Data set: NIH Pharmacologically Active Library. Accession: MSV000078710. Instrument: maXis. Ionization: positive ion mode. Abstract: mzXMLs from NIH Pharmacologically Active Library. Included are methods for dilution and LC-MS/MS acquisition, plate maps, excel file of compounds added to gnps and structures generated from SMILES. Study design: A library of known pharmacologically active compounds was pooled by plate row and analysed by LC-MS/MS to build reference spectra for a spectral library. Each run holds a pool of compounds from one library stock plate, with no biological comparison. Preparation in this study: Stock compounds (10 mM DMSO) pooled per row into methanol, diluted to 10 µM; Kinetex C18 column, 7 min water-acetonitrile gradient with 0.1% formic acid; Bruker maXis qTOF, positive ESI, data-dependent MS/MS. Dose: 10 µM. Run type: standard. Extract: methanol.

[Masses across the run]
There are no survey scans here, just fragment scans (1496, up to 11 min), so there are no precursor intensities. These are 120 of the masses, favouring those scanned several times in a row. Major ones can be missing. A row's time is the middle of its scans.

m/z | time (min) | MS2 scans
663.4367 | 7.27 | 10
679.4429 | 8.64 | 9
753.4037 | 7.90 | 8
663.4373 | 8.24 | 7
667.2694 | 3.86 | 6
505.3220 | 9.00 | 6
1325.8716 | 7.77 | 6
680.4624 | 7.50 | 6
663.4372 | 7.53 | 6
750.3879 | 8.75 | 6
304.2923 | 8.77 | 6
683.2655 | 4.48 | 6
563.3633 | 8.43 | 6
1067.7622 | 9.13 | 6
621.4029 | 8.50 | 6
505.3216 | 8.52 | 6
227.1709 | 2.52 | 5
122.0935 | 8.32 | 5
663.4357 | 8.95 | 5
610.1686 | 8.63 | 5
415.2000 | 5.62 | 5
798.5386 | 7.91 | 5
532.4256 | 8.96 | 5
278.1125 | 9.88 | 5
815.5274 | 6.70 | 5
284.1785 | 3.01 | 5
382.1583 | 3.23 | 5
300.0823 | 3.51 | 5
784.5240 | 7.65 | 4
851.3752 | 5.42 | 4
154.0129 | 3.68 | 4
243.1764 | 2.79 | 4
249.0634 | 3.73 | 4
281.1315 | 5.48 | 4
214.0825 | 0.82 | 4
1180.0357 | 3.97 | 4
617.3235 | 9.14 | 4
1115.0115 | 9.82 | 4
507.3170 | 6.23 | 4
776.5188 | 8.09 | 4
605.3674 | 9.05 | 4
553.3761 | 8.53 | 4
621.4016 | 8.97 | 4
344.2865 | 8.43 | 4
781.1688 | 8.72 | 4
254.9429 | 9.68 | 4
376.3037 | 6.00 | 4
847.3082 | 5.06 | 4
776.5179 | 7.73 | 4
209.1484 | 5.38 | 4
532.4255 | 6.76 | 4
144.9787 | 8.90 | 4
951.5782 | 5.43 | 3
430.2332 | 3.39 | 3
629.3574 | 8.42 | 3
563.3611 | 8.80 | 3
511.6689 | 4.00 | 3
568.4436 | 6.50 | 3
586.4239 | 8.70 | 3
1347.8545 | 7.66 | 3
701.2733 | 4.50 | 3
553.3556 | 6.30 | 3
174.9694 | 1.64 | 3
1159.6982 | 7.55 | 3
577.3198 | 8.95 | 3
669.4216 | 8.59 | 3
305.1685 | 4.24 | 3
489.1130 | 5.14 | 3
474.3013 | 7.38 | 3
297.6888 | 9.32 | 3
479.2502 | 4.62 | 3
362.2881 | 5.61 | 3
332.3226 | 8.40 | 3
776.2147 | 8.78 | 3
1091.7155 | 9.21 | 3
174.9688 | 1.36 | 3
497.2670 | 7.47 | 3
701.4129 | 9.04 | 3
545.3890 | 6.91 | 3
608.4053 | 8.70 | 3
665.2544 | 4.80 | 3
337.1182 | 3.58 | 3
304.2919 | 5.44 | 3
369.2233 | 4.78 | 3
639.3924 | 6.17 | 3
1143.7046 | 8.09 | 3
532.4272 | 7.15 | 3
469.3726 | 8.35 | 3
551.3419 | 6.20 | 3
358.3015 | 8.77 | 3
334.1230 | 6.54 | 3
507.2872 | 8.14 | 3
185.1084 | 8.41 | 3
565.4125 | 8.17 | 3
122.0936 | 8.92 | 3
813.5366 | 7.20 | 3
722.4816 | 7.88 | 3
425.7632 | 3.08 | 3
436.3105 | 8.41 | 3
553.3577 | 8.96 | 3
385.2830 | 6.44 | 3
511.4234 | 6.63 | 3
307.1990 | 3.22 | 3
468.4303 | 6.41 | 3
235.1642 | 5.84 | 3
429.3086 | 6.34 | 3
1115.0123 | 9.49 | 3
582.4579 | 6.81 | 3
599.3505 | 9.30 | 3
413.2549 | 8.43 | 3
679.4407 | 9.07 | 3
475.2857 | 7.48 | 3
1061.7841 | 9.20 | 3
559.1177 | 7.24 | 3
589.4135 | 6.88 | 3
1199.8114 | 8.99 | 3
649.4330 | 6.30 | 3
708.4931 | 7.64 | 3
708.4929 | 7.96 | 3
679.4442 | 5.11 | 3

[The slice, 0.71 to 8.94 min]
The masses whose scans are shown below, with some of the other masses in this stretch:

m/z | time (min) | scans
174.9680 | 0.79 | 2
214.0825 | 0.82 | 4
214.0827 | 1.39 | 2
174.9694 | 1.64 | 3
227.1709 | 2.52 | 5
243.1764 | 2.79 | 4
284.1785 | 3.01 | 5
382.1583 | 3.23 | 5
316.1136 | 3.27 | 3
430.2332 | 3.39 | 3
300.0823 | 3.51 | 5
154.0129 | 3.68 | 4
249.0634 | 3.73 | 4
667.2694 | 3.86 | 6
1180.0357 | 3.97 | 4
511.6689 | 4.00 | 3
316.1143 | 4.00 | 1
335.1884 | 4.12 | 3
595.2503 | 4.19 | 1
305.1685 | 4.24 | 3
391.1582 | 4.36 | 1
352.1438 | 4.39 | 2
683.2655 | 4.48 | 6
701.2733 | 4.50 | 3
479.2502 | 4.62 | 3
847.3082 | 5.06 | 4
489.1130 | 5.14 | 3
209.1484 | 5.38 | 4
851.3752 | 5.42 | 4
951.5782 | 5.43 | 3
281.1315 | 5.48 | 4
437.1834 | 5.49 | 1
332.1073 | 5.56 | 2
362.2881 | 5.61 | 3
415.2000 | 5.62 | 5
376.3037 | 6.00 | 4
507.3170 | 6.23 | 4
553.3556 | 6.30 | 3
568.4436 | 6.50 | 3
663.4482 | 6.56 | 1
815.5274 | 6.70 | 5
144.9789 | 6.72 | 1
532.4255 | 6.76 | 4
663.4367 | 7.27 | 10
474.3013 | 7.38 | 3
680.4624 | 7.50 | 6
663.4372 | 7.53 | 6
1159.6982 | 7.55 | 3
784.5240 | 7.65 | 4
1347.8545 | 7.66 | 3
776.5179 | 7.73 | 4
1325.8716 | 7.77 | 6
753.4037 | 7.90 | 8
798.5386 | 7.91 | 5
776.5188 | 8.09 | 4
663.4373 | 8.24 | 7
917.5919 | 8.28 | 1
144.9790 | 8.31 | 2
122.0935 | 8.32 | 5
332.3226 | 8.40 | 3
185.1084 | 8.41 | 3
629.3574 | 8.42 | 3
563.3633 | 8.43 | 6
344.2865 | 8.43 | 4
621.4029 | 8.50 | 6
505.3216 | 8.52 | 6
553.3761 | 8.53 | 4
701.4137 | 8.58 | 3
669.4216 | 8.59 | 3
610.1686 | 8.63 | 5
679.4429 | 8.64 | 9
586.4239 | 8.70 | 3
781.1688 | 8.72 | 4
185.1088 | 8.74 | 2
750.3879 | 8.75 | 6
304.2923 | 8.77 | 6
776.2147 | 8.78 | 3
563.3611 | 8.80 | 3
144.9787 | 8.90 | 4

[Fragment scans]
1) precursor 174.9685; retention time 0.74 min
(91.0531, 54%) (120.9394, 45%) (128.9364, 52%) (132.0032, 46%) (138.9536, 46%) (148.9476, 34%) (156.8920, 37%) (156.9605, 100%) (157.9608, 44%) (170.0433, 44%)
Likely inorganic or metal-containing ion. A better scan would help confirm this.

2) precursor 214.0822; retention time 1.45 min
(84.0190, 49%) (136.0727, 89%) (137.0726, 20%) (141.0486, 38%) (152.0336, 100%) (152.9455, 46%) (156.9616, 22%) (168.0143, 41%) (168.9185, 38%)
Tentative composition C11H13NNaO2+. Another ion of the same compound would help confirm this. Much of the strong signal is not assigned to this ion.

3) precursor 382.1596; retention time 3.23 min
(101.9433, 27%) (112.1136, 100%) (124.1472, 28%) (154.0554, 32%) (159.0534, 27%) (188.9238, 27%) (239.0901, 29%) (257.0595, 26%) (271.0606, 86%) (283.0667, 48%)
Tentative composition C20H25NNaO5+. Another ion of the same compound would help confirm this. Much of the strong signal is not assigned to this ion.

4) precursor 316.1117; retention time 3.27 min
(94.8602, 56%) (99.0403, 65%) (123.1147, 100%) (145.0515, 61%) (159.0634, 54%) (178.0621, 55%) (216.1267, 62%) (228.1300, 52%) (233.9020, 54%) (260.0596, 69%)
Tentative composition C19H19NNaS+. Another ion of the same compound would help confirm this. Much of the strong signal is not assigned to this ion.

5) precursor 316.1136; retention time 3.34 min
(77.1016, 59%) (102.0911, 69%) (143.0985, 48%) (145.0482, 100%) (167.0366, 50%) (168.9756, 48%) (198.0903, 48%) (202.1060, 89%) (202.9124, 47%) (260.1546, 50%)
Tentative composition C19H19NNaS+. Another ion of the same compound would help confirm this. Much of the strong signal is not assigned to this ion.

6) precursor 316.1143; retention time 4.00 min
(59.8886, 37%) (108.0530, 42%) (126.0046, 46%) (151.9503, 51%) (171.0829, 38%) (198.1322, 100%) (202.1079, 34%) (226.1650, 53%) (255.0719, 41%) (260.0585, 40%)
Tentative composition C19H19NNaS+. Another ion of the same compound would help confirm this. Much of the strong signal is not assigned to this ion.

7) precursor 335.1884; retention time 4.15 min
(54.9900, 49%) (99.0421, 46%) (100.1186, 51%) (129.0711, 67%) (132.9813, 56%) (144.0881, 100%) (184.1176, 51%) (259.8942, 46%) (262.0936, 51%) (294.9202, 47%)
Tentative composition C18H24N4NaO+. Another ion of the same compound would help confirm this. Much of the strong signal is not assigned to this ion.

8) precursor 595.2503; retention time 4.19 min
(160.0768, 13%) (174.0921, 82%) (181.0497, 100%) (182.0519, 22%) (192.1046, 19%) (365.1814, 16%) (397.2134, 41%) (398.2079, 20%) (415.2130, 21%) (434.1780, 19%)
Tentative composition C32H39N2O7S+.
Ranked candidates for C32H38N2O7S [M+H]+:
- 35% COC(=O)C1C2CC3c4[nH]c5cc(OC)ccc5c4CCN3CC2CC(OC(=O)CSc2ccc(OC)cc2)C1OC
- 65% none of these
Annotated peaks:
- 181.0497 = C9H9O4+
- 192.1046 = C8H18NO2S+
- 398.2079 = C27H28NO2+

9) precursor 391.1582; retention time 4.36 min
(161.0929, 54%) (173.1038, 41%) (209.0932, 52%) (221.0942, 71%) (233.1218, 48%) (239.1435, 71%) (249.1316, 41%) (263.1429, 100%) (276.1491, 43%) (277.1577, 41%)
Tentatively dehydroepiandrosterone sulfate, CC12CCC3C(CC=C4CC(OS(=O)(=O)O)CCC43C)C1CCC2=O or a related isomer (C19H28O5S, [M+Na]+). Another ion of the same compound would help confirm this.
Annotated peaks:
- 161.0929 = C9H14NaO+
- 233.1218 = C11H21O3S+
- 249.1316 = C15H21OS+

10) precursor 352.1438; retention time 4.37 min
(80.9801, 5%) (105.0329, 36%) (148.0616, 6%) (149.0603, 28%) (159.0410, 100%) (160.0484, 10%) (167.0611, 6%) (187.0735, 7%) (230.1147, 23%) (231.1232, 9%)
Tentatively cloperastine, Clc1ccc(C(OCCN2CCCCC2)c2ccccc2)cc1 (C20H24ClNO, [M+Na]+). Class: Benzene and substituted derivatives. Another ion of the same compound would help confirm this.
Annotated peaks:
- 105.0329 = C7H5O+
- 160.0484 = C5H12ClNNaO+

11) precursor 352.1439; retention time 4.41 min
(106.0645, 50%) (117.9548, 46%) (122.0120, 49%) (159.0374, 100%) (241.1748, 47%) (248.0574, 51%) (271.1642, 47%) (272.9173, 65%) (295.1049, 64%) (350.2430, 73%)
Ion formula C20H24ClNNaO+; adduct and structure open. Another ion of the same compound would help confirm this. Much of the strong signal is not assigned to this ion.

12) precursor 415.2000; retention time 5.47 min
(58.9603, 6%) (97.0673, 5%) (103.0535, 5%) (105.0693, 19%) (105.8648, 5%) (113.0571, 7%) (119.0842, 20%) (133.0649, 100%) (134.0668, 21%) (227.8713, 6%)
Tentative composition C26H27N2O3+. A better scan would help confirm this.
Annotated peaks:
- 103.0535 = C8H7+
- 105.0693 = C8H9+
- 119.0842 = C9H11+
- 133.0649 = C9H9O+

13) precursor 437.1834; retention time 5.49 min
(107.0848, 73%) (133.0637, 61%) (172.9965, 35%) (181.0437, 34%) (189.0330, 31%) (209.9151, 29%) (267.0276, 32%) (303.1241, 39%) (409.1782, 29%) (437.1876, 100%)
Tentative composition C26H26N2NaO3+. Another ion of the same compound would help confirm this.
Annotated peaks:
- 107.0848 = C8H11+

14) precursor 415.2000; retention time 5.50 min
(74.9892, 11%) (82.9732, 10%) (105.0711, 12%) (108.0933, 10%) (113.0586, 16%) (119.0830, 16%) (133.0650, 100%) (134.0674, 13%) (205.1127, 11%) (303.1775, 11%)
Tentative composition C26H27N2O3+. A better scan would help confirm this.
Annotated peaks:
- 105.0711 = C8H9+
- 113.0586 = C6H9O2+
- 119.0830 = C4H11N2O2+
- 133.0650 = C9H9O+

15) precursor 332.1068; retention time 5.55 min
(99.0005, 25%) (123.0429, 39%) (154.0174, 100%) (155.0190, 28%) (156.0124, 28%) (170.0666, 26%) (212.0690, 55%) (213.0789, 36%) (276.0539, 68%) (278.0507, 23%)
Ion C18H19ClNO3+, likely [M+H]+ of C18H18ClNO3; structure open. A better scan would help confirm this.
Ranked candidates for C18H18ClNO3 [M+H]+:
- 27% benzyl N-[(2S)-4-chloro-3-oxo-1-phenylbutan-2-yl]carbamate, O=C(NC(Cc1ccccc1)C(=O)CCl)OCc1ccccc1
- 73% none of these
Annotated peaks:
- 99.0005 = C5H4Cl+
- 123.0429 = C7H7O2+
- 212.0690 = C13H10NO2+

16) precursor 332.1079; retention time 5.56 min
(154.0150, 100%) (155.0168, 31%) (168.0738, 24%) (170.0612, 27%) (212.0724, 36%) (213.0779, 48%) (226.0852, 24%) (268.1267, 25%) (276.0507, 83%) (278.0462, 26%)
Tentative composition C18H19ClNO3+. A better scan would help confirm this. Much of the strong signal is not assigned to this ion.

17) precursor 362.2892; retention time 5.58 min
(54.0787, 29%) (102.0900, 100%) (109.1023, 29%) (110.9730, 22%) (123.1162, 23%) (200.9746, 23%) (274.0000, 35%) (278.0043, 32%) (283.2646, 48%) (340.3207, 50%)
Tentative composition C19H40NO5+. A better scan would help confirm this. Much of the strong signal is not assigned to this ion.

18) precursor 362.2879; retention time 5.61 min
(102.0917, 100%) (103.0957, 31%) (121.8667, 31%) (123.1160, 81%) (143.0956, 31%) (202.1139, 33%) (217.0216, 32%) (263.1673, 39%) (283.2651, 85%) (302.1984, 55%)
Tentative composition C19H40NO5+. A better scan would help confirm this. Much of the strong signal is not assigned to this ion.

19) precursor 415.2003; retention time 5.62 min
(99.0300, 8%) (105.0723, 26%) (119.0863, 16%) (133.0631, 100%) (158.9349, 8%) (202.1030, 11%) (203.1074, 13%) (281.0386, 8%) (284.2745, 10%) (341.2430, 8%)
Tentative composition C26H27N2O3+. A better scan would help confirm this.
Annotated peaks:
- 119.0863 = C9H11+
- 133.0631 = C9H9O+
- 203.1074 = C13H15O2+

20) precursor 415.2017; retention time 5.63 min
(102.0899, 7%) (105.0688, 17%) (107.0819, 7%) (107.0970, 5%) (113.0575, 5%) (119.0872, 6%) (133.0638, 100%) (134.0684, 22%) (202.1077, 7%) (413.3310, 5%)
Tentative composition C26H27N2O3+. A better scan would help confirm this.
Annotated peaks:
- 102.0899 = C5H12NO+
- 105.0688 = C8H9+
- 107.0819 = C3H11N2O2+
- 113.0575 = C6H9O2+
- 133.0638 = C9H9O+

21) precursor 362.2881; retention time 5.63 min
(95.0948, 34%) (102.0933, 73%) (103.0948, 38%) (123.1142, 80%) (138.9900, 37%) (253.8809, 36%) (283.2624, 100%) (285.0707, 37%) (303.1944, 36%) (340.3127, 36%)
Tentative composition C19H40NO5+. A better scan would help confirm this. Much of the strong signal is not assigned to this ion.

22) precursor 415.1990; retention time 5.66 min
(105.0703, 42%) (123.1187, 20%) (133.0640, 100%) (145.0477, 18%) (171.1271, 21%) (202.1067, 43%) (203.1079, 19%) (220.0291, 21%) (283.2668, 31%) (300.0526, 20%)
Tentative composition C26H27N2O3+. A better scan would help confirm this. Much of the strong signal is not assigned to this ion.

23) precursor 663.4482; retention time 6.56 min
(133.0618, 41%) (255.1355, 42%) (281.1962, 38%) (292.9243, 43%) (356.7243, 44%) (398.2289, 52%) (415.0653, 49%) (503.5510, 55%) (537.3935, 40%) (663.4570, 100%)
Tentative composition C42H64O4P+. A better scan would help confirm this. Much of the strong signal is not assigned to this ion.

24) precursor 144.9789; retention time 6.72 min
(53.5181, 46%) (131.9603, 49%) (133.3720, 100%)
Likely inorganic or metal-containing ion. A better scan would help confirm this.

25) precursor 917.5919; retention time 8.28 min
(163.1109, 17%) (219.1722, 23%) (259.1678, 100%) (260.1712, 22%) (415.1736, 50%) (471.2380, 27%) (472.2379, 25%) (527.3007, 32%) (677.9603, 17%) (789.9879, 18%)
Tentative composition C56H87O6P2+. Another ion of the same compound would help confirm this.
Annotated peaks:
- 163.1109 = C11H15O+
- 219.1722 = C15H23O+
- 259.1678 = C17H23O2+

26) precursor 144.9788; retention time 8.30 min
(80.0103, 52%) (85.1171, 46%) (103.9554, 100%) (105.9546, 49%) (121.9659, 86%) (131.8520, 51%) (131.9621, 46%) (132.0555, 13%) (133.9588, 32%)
Likely inorganic or metal-containing ion. A better scan would help confirm this.

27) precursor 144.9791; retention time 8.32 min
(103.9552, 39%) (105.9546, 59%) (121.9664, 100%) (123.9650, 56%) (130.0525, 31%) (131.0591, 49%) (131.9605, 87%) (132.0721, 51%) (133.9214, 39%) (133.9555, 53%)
Likely inorganic or metal-containing ion.

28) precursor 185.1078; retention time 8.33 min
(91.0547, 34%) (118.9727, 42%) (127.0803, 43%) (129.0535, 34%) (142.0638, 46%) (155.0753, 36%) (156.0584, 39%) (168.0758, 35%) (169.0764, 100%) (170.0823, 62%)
Ion C12H13N2+, likely [M+H]+ of C12H12N2; structure open. Much of the strong signal is not assigned to this ion.

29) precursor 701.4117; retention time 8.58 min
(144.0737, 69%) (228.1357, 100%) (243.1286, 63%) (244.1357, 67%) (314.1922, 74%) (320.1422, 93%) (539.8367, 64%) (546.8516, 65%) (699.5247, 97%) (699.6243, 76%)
Tentative composition C42H63KO4P+. Another ion of the same compound would help confirm this.

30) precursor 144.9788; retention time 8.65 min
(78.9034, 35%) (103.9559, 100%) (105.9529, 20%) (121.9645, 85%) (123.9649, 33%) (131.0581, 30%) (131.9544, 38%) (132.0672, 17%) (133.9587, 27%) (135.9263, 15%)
Likely inorganic or metal-containing ion. A better scan would help confirm this.

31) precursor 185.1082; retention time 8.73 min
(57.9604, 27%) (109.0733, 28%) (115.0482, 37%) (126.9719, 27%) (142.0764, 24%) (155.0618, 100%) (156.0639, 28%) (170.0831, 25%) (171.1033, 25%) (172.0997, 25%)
Tentative composition C12H13N2+. A better scan would help confirm this. Much of the strong signal is not assigned to this ion.

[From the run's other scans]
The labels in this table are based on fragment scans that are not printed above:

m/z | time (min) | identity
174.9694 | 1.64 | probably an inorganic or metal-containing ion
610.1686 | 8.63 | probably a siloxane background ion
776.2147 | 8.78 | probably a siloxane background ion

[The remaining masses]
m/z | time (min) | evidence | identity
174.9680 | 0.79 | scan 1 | probably an inorganic or metal-containing ion
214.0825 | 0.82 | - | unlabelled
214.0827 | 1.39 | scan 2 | tentatively C11H13NNaO2+ (the spectrum may be mixed)
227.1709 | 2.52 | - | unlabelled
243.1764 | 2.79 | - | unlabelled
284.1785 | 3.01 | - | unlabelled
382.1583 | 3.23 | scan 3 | tentatively C20H25NNaO5+ (the spectrum may be mixed)
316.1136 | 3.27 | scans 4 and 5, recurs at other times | tentatively C19H19NNaS+ (the spectrum may be mixed) (perhaps background, or a peak's tail)
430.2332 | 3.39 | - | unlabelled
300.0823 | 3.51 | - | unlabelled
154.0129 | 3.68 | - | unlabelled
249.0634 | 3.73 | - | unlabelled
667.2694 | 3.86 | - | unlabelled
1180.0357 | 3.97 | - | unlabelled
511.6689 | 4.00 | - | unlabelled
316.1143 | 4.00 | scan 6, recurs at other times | tentatively C19H19NNaS+ (the spectrum may be mixed) (perhaps background, or a peak's tail)
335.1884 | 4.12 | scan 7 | tentatively C18H24N4NaO+ (the spectrum may be mixed)
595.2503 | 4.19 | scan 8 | tentatively C32H39N2O7S+
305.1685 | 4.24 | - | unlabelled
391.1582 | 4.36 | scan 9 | tentatively dehydroepiandrosterone sulfate or an isomer, C19H28O5S [M+Na]+
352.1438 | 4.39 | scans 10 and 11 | tentatively cloperastine, C20H24ClNO [M+Na]+
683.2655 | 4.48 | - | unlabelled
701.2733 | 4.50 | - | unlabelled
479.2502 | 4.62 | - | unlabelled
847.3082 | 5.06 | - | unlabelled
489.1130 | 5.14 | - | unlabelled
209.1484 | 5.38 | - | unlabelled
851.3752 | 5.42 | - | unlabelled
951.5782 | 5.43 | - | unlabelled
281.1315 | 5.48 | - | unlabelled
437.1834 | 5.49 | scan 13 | tentatively C26H26N2NaO3+
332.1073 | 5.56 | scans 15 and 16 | probably C18H18ClNO3 [M+H]+
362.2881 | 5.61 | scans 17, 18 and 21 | tentatively C19H40NO5+ (the spectrum may be mixed)
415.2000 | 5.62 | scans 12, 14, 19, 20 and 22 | tentatively C26H27N2O3+
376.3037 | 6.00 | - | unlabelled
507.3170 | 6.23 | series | probably a PEG-type polymer or detergent, one of a series with steps of C2H4O
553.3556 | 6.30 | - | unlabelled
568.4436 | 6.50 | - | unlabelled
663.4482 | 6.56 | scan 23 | tentatively C42H64O4P+ (the spectrum may be mixed), in a PEG-type series, so probably a contaminant
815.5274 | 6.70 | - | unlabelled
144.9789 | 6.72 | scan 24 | probably an inorganic or metal-containing ion
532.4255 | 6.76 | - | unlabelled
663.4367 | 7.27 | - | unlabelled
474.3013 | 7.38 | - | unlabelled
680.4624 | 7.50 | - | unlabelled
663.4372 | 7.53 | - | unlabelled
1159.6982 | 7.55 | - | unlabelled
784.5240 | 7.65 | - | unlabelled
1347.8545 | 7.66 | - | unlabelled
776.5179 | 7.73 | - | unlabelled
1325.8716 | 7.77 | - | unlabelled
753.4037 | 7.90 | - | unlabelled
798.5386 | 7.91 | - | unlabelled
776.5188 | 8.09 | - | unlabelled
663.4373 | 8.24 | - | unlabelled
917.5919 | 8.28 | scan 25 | tentatively C56H87O6P2+
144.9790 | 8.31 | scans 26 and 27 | probably an inorganic or metal-containing ion
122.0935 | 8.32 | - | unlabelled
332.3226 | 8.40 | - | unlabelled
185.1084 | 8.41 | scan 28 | probably C12H12N2 [M+H]+ (the spectrum may be mixed)
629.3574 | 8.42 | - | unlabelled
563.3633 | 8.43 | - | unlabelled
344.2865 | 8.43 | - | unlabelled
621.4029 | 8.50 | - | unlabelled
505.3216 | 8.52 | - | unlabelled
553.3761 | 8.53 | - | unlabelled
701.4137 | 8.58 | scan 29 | tentatively C42H63KO4P+
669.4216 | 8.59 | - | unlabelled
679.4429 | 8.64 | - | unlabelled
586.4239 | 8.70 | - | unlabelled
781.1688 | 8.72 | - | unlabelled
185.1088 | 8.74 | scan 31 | tentatively C12H13N2+ (the spectrum may be mixed)
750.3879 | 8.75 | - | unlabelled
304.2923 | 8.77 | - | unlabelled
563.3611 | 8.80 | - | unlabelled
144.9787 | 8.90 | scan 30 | probably an inorganic or metal-containing ion